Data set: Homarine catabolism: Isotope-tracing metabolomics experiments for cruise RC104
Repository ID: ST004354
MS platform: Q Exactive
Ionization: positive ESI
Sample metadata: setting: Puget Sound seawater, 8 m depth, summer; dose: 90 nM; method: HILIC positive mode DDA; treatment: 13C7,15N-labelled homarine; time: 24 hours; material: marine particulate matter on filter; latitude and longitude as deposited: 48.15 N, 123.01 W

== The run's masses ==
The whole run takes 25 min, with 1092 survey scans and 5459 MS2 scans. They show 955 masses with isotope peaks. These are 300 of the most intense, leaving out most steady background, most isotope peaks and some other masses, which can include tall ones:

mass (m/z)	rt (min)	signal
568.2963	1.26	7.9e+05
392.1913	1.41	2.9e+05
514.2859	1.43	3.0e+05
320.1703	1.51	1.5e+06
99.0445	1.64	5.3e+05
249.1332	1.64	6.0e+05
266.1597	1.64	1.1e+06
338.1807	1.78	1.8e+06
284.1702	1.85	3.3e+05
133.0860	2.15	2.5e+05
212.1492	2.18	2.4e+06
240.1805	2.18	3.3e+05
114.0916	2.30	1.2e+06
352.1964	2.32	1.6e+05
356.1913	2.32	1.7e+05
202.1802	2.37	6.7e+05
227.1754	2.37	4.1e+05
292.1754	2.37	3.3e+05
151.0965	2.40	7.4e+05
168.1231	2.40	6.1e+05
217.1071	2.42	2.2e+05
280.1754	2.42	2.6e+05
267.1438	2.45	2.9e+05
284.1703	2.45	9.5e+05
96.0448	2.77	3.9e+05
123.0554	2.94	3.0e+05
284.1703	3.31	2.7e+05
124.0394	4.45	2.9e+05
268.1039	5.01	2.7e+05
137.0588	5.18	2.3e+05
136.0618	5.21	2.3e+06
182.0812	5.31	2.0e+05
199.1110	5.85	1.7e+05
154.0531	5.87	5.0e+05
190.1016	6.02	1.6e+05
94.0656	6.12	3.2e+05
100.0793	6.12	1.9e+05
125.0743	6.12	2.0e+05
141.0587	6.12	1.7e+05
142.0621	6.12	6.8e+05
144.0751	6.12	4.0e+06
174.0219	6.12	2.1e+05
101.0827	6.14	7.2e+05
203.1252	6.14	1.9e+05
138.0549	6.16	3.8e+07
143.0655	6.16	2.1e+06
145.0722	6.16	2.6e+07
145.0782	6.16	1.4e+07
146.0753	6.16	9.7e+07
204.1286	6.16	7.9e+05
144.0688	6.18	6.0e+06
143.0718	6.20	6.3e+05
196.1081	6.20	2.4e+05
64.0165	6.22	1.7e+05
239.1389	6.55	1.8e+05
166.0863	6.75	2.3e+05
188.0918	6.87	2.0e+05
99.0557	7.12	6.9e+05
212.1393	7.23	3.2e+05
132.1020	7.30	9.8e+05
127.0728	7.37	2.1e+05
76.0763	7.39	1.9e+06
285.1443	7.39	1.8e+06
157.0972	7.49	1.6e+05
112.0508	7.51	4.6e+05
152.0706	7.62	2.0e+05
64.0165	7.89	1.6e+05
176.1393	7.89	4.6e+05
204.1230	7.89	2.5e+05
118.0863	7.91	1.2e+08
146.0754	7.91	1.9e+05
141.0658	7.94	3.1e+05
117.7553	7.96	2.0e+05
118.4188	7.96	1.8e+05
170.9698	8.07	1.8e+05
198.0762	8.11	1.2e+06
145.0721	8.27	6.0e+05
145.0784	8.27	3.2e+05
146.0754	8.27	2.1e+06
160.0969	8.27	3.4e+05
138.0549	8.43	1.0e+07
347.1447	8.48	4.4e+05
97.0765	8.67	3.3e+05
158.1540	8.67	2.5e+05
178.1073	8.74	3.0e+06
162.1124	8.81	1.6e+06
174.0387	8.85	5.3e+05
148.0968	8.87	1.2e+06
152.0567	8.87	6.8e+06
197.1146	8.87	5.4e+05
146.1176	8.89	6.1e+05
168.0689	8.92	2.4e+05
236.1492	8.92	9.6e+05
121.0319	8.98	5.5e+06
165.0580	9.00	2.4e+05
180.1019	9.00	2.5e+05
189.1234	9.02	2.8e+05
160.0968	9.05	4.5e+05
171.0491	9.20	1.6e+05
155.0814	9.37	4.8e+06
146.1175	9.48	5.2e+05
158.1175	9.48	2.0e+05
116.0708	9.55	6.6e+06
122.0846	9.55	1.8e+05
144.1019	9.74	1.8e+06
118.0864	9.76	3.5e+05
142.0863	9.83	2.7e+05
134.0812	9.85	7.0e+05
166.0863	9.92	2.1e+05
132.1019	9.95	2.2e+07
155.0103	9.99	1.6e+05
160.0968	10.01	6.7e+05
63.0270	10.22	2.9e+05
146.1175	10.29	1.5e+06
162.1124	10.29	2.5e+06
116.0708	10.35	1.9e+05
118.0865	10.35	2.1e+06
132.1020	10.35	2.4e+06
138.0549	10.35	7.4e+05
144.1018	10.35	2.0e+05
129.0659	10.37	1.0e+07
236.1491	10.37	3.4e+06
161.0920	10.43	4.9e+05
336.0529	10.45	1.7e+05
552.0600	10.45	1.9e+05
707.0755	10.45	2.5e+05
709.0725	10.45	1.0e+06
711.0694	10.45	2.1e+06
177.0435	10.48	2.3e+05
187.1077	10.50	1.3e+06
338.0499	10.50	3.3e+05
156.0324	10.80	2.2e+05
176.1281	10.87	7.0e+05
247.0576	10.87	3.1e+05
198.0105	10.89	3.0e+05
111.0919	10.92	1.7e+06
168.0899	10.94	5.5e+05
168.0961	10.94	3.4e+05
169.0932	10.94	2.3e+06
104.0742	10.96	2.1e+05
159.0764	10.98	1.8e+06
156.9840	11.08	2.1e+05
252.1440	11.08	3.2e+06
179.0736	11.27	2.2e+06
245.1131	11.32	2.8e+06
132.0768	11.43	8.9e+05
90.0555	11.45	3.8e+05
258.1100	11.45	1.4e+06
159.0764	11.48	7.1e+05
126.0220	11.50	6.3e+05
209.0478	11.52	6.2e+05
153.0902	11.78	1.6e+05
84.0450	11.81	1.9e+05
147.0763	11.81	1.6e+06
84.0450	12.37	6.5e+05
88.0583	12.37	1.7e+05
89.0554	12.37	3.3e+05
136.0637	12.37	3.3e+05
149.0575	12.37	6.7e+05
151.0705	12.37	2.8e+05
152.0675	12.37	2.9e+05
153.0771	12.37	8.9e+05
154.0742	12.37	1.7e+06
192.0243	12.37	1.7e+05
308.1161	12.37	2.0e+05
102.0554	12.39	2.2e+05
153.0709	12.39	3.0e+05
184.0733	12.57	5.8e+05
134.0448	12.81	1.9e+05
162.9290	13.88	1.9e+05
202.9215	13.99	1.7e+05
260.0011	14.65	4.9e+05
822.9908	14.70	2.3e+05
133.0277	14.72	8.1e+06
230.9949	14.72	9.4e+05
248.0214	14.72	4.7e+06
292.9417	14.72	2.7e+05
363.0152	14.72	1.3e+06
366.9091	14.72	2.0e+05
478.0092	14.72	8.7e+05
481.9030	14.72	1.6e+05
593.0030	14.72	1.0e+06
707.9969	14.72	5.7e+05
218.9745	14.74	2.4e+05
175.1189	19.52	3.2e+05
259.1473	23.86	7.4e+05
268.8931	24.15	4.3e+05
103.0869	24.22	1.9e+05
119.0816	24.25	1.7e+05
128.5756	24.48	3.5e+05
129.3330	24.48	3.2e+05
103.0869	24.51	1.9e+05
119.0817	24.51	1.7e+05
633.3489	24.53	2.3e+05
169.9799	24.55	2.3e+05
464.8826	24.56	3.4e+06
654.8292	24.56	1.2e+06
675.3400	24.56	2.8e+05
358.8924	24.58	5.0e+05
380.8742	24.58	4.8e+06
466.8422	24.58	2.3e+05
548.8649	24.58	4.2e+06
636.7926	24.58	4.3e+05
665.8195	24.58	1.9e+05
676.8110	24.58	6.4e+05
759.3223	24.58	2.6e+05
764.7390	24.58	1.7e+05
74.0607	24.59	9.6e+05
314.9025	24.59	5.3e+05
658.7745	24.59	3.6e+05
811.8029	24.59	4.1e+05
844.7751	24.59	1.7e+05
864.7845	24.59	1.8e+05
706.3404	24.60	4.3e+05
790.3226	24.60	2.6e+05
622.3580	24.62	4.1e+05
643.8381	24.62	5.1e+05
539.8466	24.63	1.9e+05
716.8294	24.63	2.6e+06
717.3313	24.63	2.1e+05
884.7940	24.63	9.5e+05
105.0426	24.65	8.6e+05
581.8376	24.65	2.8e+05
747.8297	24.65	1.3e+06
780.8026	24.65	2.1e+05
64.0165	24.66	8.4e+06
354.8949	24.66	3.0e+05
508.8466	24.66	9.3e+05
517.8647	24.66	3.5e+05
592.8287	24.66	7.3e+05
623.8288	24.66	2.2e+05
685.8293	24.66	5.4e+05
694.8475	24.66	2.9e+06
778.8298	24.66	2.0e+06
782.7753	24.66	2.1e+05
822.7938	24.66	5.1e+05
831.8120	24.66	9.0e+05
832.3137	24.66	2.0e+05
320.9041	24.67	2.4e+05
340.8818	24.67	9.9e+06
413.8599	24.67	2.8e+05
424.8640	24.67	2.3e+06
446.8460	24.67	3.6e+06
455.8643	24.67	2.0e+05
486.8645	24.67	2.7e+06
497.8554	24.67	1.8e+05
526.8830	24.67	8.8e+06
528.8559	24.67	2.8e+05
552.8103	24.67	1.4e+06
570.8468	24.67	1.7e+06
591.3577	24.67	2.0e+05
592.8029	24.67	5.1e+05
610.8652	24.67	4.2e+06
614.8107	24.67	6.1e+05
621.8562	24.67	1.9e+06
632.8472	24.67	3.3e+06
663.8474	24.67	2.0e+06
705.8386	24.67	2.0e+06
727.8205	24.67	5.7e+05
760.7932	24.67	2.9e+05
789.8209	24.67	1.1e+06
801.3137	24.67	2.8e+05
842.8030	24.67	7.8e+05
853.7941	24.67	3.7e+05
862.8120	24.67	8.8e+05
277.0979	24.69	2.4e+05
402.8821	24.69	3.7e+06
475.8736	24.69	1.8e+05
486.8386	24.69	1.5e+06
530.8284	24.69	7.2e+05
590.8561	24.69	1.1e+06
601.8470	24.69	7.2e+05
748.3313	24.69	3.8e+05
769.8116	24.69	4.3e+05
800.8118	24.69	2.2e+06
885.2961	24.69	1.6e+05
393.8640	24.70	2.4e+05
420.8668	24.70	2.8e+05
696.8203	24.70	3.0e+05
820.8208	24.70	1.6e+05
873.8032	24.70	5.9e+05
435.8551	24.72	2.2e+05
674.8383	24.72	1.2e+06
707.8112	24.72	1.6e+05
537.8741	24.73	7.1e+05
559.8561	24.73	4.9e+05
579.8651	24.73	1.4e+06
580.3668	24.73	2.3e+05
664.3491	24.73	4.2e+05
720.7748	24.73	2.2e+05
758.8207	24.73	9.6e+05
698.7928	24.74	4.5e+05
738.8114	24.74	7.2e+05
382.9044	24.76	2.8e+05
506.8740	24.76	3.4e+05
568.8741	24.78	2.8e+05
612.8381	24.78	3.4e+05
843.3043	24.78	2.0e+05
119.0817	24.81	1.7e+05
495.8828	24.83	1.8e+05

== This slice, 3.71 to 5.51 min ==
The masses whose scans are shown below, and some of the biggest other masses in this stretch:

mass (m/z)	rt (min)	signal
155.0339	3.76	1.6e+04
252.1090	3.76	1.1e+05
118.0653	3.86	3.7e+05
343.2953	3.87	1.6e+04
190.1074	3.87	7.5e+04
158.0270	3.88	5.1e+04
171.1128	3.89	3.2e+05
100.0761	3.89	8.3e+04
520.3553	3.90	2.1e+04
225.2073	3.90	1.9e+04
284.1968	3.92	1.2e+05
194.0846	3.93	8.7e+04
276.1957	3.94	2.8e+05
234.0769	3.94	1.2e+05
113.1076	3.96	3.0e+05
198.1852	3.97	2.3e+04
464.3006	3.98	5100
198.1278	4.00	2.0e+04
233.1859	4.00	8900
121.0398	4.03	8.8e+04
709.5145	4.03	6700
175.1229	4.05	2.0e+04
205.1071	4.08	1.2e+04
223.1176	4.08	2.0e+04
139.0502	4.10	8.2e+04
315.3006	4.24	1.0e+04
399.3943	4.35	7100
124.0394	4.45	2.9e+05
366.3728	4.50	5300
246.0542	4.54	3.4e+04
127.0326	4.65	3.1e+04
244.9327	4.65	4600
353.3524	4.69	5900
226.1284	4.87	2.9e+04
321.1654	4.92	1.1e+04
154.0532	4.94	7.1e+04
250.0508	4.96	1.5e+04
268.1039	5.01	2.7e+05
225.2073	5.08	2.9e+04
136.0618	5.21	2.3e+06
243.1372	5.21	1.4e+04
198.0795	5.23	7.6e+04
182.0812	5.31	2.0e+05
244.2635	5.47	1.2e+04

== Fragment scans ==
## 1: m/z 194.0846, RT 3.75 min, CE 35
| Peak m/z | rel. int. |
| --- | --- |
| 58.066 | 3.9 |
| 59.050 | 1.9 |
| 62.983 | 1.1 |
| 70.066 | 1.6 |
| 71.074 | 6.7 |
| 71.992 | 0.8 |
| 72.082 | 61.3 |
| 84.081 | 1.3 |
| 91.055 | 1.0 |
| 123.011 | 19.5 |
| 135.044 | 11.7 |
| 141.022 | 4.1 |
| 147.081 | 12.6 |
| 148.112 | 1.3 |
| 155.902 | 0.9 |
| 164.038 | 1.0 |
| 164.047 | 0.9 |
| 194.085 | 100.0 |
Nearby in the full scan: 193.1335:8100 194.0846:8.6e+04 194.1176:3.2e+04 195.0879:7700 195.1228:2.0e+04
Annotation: Peaks explained: 123.011 C3H7O3S+, 72.082 C4H10N+, 58.066 C3H8N+. Ion formula probably C7H16NO3S+.

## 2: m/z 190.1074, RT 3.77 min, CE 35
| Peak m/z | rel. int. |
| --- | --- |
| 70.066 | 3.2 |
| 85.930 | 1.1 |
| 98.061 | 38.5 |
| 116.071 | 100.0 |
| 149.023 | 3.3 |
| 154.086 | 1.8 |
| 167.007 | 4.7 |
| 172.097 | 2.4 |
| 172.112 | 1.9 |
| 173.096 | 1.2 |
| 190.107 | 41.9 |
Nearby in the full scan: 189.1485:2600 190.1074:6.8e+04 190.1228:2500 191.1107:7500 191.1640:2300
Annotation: Peaks explained: 116.071 C5H10NO2+, 98.061 C5H8NO+. Ion formula C8H16NO4+; adduct and structure open. Class: Carboxylic acids and derivatives.

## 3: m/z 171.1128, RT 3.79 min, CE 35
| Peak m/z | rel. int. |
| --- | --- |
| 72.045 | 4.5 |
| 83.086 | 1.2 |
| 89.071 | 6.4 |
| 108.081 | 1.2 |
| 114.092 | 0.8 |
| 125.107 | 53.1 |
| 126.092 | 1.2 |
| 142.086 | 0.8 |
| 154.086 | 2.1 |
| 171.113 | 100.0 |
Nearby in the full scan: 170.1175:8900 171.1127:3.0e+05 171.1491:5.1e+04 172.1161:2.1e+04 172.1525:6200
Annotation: Peaks explained: 125.107 C7H13N2+, 89.071 C3H9N2O+. Likely formula C8H14N2O2 ([M+H]+, ion C8H15N2O2+). Class: Carboxylic acids and derivatives.

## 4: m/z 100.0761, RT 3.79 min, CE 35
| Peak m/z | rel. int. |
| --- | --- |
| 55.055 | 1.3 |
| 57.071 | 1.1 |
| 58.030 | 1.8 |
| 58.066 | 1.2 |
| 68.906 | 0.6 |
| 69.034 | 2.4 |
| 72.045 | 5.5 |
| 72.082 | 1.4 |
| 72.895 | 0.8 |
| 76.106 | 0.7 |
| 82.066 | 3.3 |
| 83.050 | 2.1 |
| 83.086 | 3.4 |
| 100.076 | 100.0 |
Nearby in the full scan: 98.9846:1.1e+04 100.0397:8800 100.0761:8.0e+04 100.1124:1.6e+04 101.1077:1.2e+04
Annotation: Losses from the precursor: NH3 to 83.050, H2O to 82.066, C2H4 to 72.045, CH5N to 69.034. Assigned ions: 82.066 C5H8N+, 72.045 C3H6NO+. Likely formula C5H9NO ([M+H]+, ion C5H10NO+).
Chance of each structure for C5H9NO [M+H]+:
  Butyl isocyanate, CCCCN=C=O, p=0.16
  4-ethylazetidin-2-one, CCC1CC(=O)N1, p=0.07
  none of these, p=0.77

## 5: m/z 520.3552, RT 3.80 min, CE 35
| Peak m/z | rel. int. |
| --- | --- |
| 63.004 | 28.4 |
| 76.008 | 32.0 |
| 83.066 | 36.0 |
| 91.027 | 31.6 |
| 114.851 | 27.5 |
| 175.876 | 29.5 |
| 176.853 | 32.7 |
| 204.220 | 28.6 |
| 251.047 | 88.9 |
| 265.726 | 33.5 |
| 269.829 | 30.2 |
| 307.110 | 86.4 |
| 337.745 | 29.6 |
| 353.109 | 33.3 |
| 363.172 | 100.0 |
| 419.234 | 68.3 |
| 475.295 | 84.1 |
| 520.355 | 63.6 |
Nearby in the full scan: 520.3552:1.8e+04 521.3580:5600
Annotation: Ion formula probably C30H51NO4P+. This scan alone may not settle the call.

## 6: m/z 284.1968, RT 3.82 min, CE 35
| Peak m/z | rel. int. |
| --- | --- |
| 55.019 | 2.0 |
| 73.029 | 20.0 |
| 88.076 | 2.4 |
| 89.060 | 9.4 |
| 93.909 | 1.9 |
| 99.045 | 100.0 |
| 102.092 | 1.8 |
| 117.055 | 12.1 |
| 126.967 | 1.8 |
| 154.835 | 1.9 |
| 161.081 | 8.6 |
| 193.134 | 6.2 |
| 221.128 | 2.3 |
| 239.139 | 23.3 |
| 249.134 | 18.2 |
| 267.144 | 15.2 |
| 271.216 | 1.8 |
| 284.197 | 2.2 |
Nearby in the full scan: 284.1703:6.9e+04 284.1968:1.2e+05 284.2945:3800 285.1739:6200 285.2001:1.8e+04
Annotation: Losses from the precursor: C2H7N to 239.139. Ion formula probably C14H26N3O3+. This scan alone may not settle the call.

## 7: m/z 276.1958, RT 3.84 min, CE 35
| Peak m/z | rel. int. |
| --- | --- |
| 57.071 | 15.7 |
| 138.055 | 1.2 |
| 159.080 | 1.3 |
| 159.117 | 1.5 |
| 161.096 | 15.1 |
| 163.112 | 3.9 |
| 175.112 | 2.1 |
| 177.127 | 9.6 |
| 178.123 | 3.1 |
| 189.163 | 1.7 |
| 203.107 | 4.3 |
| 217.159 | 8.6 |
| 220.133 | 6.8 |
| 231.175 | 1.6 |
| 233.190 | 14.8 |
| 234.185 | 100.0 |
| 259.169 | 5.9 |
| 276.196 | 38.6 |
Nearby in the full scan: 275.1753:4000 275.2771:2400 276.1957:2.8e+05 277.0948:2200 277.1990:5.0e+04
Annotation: Ion formula C17H26NO2+; adduct and structure open.
Chance of each structure for C17H25NO2 [M+H]+:
  CC(C)(C)c1cc(C2CC(=O)N2)cc(C(C)(C)C)c1O (in silico), p=0.10
  3-(3,5-ditert-butyl-2-hydroxyphenyl)prop-2-enamide, CC(C)(C)c1cc(C=CC(N)=O)c(O)c(C(C)(C)C)c1, p=0.03
  none of these, p=0.87

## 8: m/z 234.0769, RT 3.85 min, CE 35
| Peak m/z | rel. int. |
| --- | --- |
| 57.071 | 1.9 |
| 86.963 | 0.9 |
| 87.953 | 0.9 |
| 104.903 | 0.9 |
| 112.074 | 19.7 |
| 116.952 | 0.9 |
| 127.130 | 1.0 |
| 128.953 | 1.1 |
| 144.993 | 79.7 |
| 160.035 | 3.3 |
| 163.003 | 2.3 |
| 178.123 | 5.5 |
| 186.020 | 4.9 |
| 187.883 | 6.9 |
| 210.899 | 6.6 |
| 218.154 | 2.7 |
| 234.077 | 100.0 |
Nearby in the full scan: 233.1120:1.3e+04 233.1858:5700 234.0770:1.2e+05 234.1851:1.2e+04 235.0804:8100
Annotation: Tentatively C[N+](C)(CCO)CCCS(=O)(=O)[O-] (C7H17NO4S, [M+Na]+). Class: Organic sulfonic acids and derivatives.
Chance of each structure for C7H17NO4S [M+Na]+:
  C[N+](C)(CCO)CCCS(=O)(=O)[O-], p=0.54
  none of these, p=0.46

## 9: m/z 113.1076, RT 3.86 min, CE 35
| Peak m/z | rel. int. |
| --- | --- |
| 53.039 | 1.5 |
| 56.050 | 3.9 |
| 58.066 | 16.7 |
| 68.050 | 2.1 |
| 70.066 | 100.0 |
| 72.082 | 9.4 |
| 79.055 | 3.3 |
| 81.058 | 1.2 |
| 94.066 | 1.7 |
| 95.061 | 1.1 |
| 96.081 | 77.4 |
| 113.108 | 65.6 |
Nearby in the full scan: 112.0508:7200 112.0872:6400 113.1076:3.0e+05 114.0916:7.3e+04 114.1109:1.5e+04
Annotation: Peaks explained: 96.081 C6H10N+, 70.066 C4H8N+. Likely formula C6H12N2 ([M+H]+, ion C6H13N2+).

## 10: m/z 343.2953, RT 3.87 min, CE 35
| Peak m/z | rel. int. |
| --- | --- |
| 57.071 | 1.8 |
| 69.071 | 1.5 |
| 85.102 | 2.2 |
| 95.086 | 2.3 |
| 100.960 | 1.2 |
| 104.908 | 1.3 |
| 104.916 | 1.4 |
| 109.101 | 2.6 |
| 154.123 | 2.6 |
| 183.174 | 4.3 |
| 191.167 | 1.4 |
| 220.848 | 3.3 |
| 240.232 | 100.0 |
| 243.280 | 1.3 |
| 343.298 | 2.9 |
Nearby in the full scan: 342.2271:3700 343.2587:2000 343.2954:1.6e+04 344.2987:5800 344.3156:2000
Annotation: Peaks explained: 240.232 C15H30NO+, 109.101 C8H13+, 95.086 C7H11+, 85.102 C6H13+, 57.071 C4H9+. C19H39N2O3, seen as [M]+. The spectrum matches Lauramidopropyl betaine, C(CCNC(=O)CCCCCCCCCCC)[N+](C)(C)CC(=O)O (MSI level 2). The spectrum does not place double bonds or branches.

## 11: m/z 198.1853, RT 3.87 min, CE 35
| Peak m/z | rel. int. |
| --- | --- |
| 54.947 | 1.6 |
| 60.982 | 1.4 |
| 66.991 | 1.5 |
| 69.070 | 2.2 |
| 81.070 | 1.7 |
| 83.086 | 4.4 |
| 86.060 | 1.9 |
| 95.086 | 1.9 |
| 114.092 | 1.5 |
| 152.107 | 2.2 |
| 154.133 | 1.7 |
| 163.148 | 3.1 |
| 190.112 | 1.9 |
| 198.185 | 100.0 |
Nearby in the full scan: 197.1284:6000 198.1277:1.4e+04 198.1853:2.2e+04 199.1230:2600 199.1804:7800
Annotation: Assigned ions: 163.148 C12H19+, 86.060 C4H8NO+, 83.086 C6H11+, 69.070 C5H9+. Ion formula C12H24NO+; adduct and structure open.
Chance of each structure:
  4-(2,2,3-trimethylcyclopentyl)butanamide, CC1CCC(CCCC(N)=O)C1(C)C as [M+H]+, p=0.11
  Azacyclotridecan-2-one, O=C1CCCCCCCCCCCN1 as [M+H]+, p=0.09
  12-Aminododecanoic acid, NCCCCCCCCCCCC(=O)O as [M+H-H2O]+, p=0.08
  none of these, p=0.72

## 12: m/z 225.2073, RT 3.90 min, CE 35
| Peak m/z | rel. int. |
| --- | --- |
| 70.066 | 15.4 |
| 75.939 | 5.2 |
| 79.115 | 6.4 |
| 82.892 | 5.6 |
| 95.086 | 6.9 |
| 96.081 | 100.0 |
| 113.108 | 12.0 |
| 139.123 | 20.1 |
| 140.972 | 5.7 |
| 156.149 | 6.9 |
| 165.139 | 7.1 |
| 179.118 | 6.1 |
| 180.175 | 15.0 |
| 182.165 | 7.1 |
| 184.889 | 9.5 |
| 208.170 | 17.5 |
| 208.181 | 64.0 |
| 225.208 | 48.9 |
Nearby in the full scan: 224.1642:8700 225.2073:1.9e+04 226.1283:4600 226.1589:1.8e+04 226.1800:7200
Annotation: Likely formula C12H24N4 ([M+H]+, ion C12H25N4+).
Chance of each structure for C12H24N4 [M+H]+:
  CC1CC2NC(C)NC3NC(C)CC(N1)C23, p=0.14
  5,12-dimethyl-1,4,8,11-tetrazacyclotetradeca-4,11-diene, CC1=NCCNCCC(C)=NCCNCC1, p=0.10
  CC1CC2NC(C)CC3NC(C)CC(N1)N32, p=0.04
  none of these, p=0.72

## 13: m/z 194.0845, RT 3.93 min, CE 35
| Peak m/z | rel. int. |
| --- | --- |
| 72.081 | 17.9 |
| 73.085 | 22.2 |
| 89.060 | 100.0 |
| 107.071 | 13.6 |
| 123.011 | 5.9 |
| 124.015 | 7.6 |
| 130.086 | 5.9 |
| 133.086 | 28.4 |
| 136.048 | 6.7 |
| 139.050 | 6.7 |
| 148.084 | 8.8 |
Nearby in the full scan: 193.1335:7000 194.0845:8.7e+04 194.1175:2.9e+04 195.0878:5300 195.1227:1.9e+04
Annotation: Ion formula C7H16NO3S+; adduct and structure open.

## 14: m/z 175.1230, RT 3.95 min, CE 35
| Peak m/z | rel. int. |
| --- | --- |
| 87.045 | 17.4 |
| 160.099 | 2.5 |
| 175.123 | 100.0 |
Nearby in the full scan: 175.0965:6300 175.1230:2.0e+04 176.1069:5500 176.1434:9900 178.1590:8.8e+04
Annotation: Ion formula probably C11H15N2+. This scan alone may not settle the call.

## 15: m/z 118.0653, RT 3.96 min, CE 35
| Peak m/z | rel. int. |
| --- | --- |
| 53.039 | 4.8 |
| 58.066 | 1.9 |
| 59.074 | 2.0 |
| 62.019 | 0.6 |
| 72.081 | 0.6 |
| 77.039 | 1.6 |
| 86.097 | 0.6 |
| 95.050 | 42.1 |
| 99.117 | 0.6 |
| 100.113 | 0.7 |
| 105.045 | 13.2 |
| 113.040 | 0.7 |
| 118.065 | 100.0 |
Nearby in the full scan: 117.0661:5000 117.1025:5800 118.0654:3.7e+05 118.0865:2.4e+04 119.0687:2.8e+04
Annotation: Ion formula probably C8H8N+.

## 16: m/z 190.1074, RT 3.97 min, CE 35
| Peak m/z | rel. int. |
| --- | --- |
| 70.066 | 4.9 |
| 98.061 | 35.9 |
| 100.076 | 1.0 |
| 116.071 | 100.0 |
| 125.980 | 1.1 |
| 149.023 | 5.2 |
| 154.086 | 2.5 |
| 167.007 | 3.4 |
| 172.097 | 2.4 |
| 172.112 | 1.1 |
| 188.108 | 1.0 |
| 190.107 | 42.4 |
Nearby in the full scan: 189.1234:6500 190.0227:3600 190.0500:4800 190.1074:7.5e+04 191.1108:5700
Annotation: Fragment formulas: 116.071 C5H10NO2+, 98.061 C5H8NO+, 70.066 C4H8N+. Ion formula C8H16NO4+; adduct and structure open. Class: Carboxylic acids and derivatives.

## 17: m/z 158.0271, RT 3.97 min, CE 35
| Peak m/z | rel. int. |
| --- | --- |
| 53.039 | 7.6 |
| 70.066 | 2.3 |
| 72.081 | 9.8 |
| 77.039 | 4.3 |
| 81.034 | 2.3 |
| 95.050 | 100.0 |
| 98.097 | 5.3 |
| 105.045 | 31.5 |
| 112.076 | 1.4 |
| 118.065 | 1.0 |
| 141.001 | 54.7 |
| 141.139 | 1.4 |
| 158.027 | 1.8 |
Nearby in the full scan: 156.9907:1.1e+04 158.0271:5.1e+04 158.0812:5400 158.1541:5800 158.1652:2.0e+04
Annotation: Ion formula C6H8NO2S+; adduct and structure open.

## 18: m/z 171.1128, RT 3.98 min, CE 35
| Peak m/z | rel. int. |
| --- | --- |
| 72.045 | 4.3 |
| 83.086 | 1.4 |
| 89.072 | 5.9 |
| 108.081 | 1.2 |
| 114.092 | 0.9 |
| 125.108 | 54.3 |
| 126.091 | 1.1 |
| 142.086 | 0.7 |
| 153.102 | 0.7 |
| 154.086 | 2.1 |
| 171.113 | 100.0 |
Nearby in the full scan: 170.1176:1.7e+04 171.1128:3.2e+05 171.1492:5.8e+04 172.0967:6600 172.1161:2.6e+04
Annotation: Fragment formulas: 125.108 C7H13N2+, 89.072 C3H9N2O+, 72.045 C3H6NO+. Ion formula C8H15N2O2+; adduct and structure open.

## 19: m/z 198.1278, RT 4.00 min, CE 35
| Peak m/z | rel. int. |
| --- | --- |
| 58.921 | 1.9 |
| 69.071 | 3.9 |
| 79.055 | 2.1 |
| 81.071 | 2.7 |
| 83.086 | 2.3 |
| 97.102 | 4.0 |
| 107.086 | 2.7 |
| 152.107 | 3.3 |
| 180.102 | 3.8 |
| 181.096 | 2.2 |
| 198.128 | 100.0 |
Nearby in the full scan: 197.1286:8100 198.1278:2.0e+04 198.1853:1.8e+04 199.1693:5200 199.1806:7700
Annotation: Ion formula probably C14H16N+. The spectrum may be mixed.

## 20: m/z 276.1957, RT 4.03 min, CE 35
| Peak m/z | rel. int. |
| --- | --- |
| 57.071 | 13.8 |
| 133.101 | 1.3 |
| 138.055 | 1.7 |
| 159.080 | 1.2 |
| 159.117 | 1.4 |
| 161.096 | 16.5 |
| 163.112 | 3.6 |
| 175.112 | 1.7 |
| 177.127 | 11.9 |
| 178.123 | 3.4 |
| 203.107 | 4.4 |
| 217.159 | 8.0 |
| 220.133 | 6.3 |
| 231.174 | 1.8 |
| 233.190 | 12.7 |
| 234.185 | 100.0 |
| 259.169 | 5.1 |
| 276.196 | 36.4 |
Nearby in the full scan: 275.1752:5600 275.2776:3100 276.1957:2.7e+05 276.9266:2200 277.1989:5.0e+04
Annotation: Ion formula C17H26NO2+; adduct and structure open.
Chance of each structure for C17H25NO2 [M+H]+:
  CC(C)(C)c1cc(C2CC(=O)N2)cc(C(C)(C)C)c1O (in silico), p=0.10
  3-(3,5-ditert-butyl-2-hydroxyphenyl)prop-2-enamide, CC(C)(C)c1cc(C=CC(N)=O)c(O)c(C(C)(C)C)c1, p=0.03
  none of these, p=0.87

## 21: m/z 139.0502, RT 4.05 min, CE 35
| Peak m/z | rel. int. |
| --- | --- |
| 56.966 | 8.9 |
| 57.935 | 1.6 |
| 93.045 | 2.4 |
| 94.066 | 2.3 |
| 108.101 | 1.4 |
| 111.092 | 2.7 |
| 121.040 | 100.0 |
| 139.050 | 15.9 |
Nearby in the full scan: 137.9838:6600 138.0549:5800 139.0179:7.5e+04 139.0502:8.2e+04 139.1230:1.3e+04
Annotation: Likely formula C6H6N2O2 ([M+H]+, ion C6H7N2O2+).
Chance of each structure for C6H6N2O2 [M+H]+:
  Urocanic acid, O=C(O)C=Cc1cnc[nH]1, p=0.49
  2-aminonicotinic acid, Nc1ncccc1C(=O)O, p=0.08
  none of these, p=0.43

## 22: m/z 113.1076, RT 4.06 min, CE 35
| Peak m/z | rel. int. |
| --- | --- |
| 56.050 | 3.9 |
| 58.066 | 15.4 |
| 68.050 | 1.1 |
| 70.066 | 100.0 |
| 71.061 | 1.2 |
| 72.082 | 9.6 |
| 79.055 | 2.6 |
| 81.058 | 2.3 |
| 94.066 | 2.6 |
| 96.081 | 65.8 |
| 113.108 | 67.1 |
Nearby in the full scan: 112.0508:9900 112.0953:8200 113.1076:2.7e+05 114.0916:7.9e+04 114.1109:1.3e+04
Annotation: Likely formula C6H12N2 ([M+H]+, ion C6H13N2+).

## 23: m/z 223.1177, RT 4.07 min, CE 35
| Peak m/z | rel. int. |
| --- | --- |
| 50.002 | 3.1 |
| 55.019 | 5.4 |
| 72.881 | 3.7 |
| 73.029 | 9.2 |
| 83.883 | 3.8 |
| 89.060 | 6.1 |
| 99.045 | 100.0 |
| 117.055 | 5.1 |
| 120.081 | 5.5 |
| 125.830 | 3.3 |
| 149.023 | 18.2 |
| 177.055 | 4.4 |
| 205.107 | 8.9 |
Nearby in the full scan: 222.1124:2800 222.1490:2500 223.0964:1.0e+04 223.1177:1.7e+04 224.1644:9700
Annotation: Likely formula C9H18O6 ([M+H]+, ion C9H19O6+).
Chance of each structure for C9H18O6 [M+H]+:
  O=C(CCOCCOCCO)OCCO (in silico), p=0.07
  O=C(CCO)OCCOCCOCCO (in silico), p=0.07
  2-[1,1-bis(2-hydroxyethoxy)prop-1-en-2-yloxy]ethanol, CC(OCCO)=C(OCCO)OCCO, p=0.05
  none of these, p=0.81

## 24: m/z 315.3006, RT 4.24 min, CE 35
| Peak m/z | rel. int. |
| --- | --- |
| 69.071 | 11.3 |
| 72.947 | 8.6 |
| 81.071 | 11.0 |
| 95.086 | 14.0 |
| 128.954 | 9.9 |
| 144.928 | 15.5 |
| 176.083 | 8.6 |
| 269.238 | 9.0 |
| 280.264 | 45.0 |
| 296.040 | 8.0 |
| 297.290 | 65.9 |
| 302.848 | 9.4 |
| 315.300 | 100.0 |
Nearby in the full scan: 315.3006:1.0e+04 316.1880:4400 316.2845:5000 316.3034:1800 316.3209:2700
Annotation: Ion formula C18H39N2O2+; adduct and structure open.

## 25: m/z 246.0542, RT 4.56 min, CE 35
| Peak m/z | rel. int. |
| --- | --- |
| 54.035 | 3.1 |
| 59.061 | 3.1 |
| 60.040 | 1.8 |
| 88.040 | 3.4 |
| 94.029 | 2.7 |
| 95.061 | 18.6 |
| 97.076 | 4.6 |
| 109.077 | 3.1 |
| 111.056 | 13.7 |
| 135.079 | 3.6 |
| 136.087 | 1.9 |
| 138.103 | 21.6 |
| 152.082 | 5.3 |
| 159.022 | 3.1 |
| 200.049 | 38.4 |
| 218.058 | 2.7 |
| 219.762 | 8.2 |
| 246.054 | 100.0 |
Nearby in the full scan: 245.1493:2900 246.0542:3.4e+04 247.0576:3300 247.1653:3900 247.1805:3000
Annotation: Fragments: 200.049 C7H10N3O2S+, 138.103 C7H12N3+, 95.061 C5H7N2+. Ion C8H12N3O4S+; neutral C8H11N3O4S, RDBE 5; structure open.

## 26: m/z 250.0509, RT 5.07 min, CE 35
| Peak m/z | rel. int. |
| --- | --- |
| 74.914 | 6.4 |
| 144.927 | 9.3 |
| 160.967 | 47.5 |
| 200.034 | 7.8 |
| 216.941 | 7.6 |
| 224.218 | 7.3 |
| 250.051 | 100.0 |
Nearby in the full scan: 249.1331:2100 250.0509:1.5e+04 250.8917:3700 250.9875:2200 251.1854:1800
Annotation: Ion formula C7H17KNO4S+; adduct and structure open. This ion alone may not settle the call.

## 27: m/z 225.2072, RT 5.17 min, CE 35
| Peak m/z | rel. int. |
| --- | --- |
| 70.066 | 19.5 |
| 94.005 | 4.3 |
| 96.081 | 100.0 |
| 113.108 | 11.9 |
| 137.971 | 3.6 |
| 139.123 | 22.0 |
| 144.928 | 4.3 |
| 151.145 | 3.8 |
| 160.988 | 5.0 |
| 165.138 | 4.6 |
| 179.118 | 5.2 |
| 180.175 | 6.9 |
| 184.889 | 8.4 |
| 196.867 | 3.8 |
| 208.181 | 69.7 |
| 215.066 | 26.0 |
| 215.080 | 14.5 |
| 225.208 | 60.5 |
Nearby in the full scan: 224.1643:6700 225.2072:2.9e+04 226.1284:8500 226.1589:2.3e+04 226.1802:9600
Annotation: Losses from the precursor: NH3 to 208.181. Likely formula C12H24N4 ([M+H]+, ion C12H25N4+).
Chance of each structure for C12H24N4 [M+H]+:
  CC1CC2NC(C)NC3NC(C)CC(N1)C23, p=0.14
  5,12-dimethyl-1,4,8,11-tetrazacyclotetradeca-4,11-diene, CC1=NCCNCCC(C)=NCCNCC1, p=0.10
  CC1CC2NC(C)CC3NC(C)CC(N1)N32, p=0.04
  none of these, p=0.72

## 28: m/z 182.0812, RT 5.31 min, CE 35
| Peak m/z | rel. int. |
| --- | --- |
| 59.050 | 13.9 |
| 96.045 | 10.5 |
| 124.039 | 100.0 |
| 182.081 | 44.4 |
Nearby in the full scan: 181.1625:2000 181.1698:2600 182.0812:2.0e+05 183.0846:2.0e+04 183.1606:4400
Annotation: Peaks explained: 124.039 C6H6NO2+, 59.050 C3H7O+. Likely formula C9H11NO3 ([M+H]+, ion C9H12NO3+). Class: Pyridines and derivatives.
Chance of each structure for C9H11NO3 [M+H]+:
  2-methoxyethyl pyridine-2-carboxylate, COCCOC(=O)c1ccccn1, p=0.19
  3-hydroxypropyl pyridine-2-carboxylate, O=C(OCCCO)c1ccccn1, p=0.06
  none of these, p=0.75

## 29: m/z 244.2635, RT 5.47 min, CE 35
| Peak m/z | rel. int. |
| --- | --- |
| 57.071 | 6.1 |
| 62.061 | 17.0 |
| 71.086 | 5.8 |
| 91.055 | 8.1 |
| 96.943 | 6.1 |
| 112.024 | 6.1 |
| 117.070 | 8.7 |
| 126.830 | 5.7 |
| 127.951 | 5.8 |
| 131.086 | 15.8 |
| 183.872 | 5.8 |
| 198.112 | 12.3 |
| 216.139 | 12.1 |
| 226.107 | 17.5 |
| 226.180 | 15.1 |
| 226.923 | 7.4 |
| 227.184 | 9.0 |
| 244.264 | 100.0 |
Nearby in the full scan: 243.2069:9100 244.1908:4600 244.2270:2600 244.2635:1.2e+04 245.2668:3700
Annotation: Likely formula C15H33NO ([M+H]+, ion C15H34NO+).

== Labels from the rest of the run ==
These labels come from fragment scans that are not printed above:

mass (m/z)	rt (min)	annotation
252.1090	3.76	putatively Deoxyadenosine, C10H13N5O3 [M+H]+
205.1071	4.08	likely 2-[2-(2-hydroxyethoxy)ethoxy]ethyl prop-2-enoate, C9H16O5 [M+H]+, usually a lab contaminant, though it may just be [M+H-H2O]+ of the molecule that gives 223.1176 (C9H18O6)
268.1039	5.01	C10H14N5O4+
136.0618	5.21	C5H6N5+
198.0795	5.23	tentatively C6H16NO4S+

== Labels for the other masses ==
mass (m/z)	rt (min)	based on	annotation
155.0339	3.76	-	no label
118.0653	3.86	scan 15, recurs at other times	tentatively C8H8N+ (perhaps background, or a peak's tail)
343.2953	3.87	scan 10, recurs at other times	putatively Lauramidopropyl betaine or an isomer, C19H39N2O3 [M]+, usually a lab contaminant (perhaps background, or a peak's tail)
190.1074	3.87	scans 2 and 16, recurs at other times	C8H16NO4+ (perhaps background, or a peak's tail)
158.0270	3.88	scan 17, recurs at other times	C6H8NO2S+ (perhaps background, or a peak's tail)
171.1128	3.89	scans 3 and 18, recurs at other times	probably C8H14N2O2 [M+H]+ (perhaps background, or a peak's tail)
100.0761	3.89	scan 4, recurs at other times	probably C5H9NO [M+H]+ (perhaps background, or a peak's tail)
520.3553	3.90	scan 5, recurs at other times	tentatively C30H51NO4P+ (perhaps background, or a peak's tail)
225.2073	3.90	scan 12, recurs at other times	probably C12H24N4 [M+H]+ (perhaps background, or a peak's tail)
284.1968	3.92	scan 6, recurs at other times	tentatively C14H26N3O3+ (perhaps background, or a peak's tail)
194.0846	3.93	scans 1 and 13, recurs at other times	tentatively C7H16NO3S+ (perhaps background, or a peak's tail)
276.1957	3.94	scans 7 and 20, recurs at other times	C17H26NO2+ (perhaps background, or a peak's tail)
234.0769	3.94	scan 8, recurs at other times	tentatively C[N+](C)(CCO)CCCS(=O)(=O)[O-], C7H17NO4S [M+Na]+, usually a lab contaminant (perhaps background, or a peak's tail)
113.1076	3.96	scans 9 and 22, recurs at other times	probably C6H12N2 [M+H]+ (perhaps background, or a peak's tail)
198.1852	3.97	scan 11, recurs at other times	C12H24NO+ (perhaps background, or a peak's tail)
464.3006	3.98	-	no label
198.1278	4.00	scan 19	tentatively C14H16N+ (the spectrum may be mixed)
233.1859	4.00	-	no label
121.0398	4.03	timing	probably [M+H-H2O]+ of the molecule that gives 139.0502 (C6H6N2O2)
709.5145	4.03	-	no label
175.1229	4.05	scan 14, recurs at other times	tentatively C11H15N2+ (perhaps background, or a peak's tail)
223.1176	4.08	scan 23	probably C9H18O6 [M+H]+
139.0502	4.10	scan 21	probably C6H6N2O2 [M+H]+
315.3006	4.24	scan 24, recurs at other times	C18H39N2O2+ (perhaps background, or a peak's tail)
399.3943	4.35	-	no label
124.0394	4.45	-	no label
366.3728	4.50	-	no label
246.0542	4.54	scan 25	C8H12N3O4S+
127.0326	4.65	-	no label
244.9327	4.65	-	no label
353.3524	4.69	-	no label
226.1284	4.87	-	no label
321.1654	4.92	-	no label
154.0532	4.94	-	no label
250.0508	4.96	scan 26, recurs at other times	probably C7H17KNO4S+ (perhaps background, or a peak's tail)
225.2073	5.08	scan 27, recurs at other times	probably C12H24N4 [M+H]+ (perhaps background, or a peak's tail)
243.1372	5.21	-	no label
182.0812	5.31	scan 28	probably C9H11NO3 [M+H]+
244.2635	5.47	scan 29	probably C15H33NO [M+H]+

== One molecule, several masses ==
- At 4.10 min, 2 masses probably come from one molecule, C6H6N2O2: 139.0502 [M+H]+ and 121.0398 [M+H-H2O]+.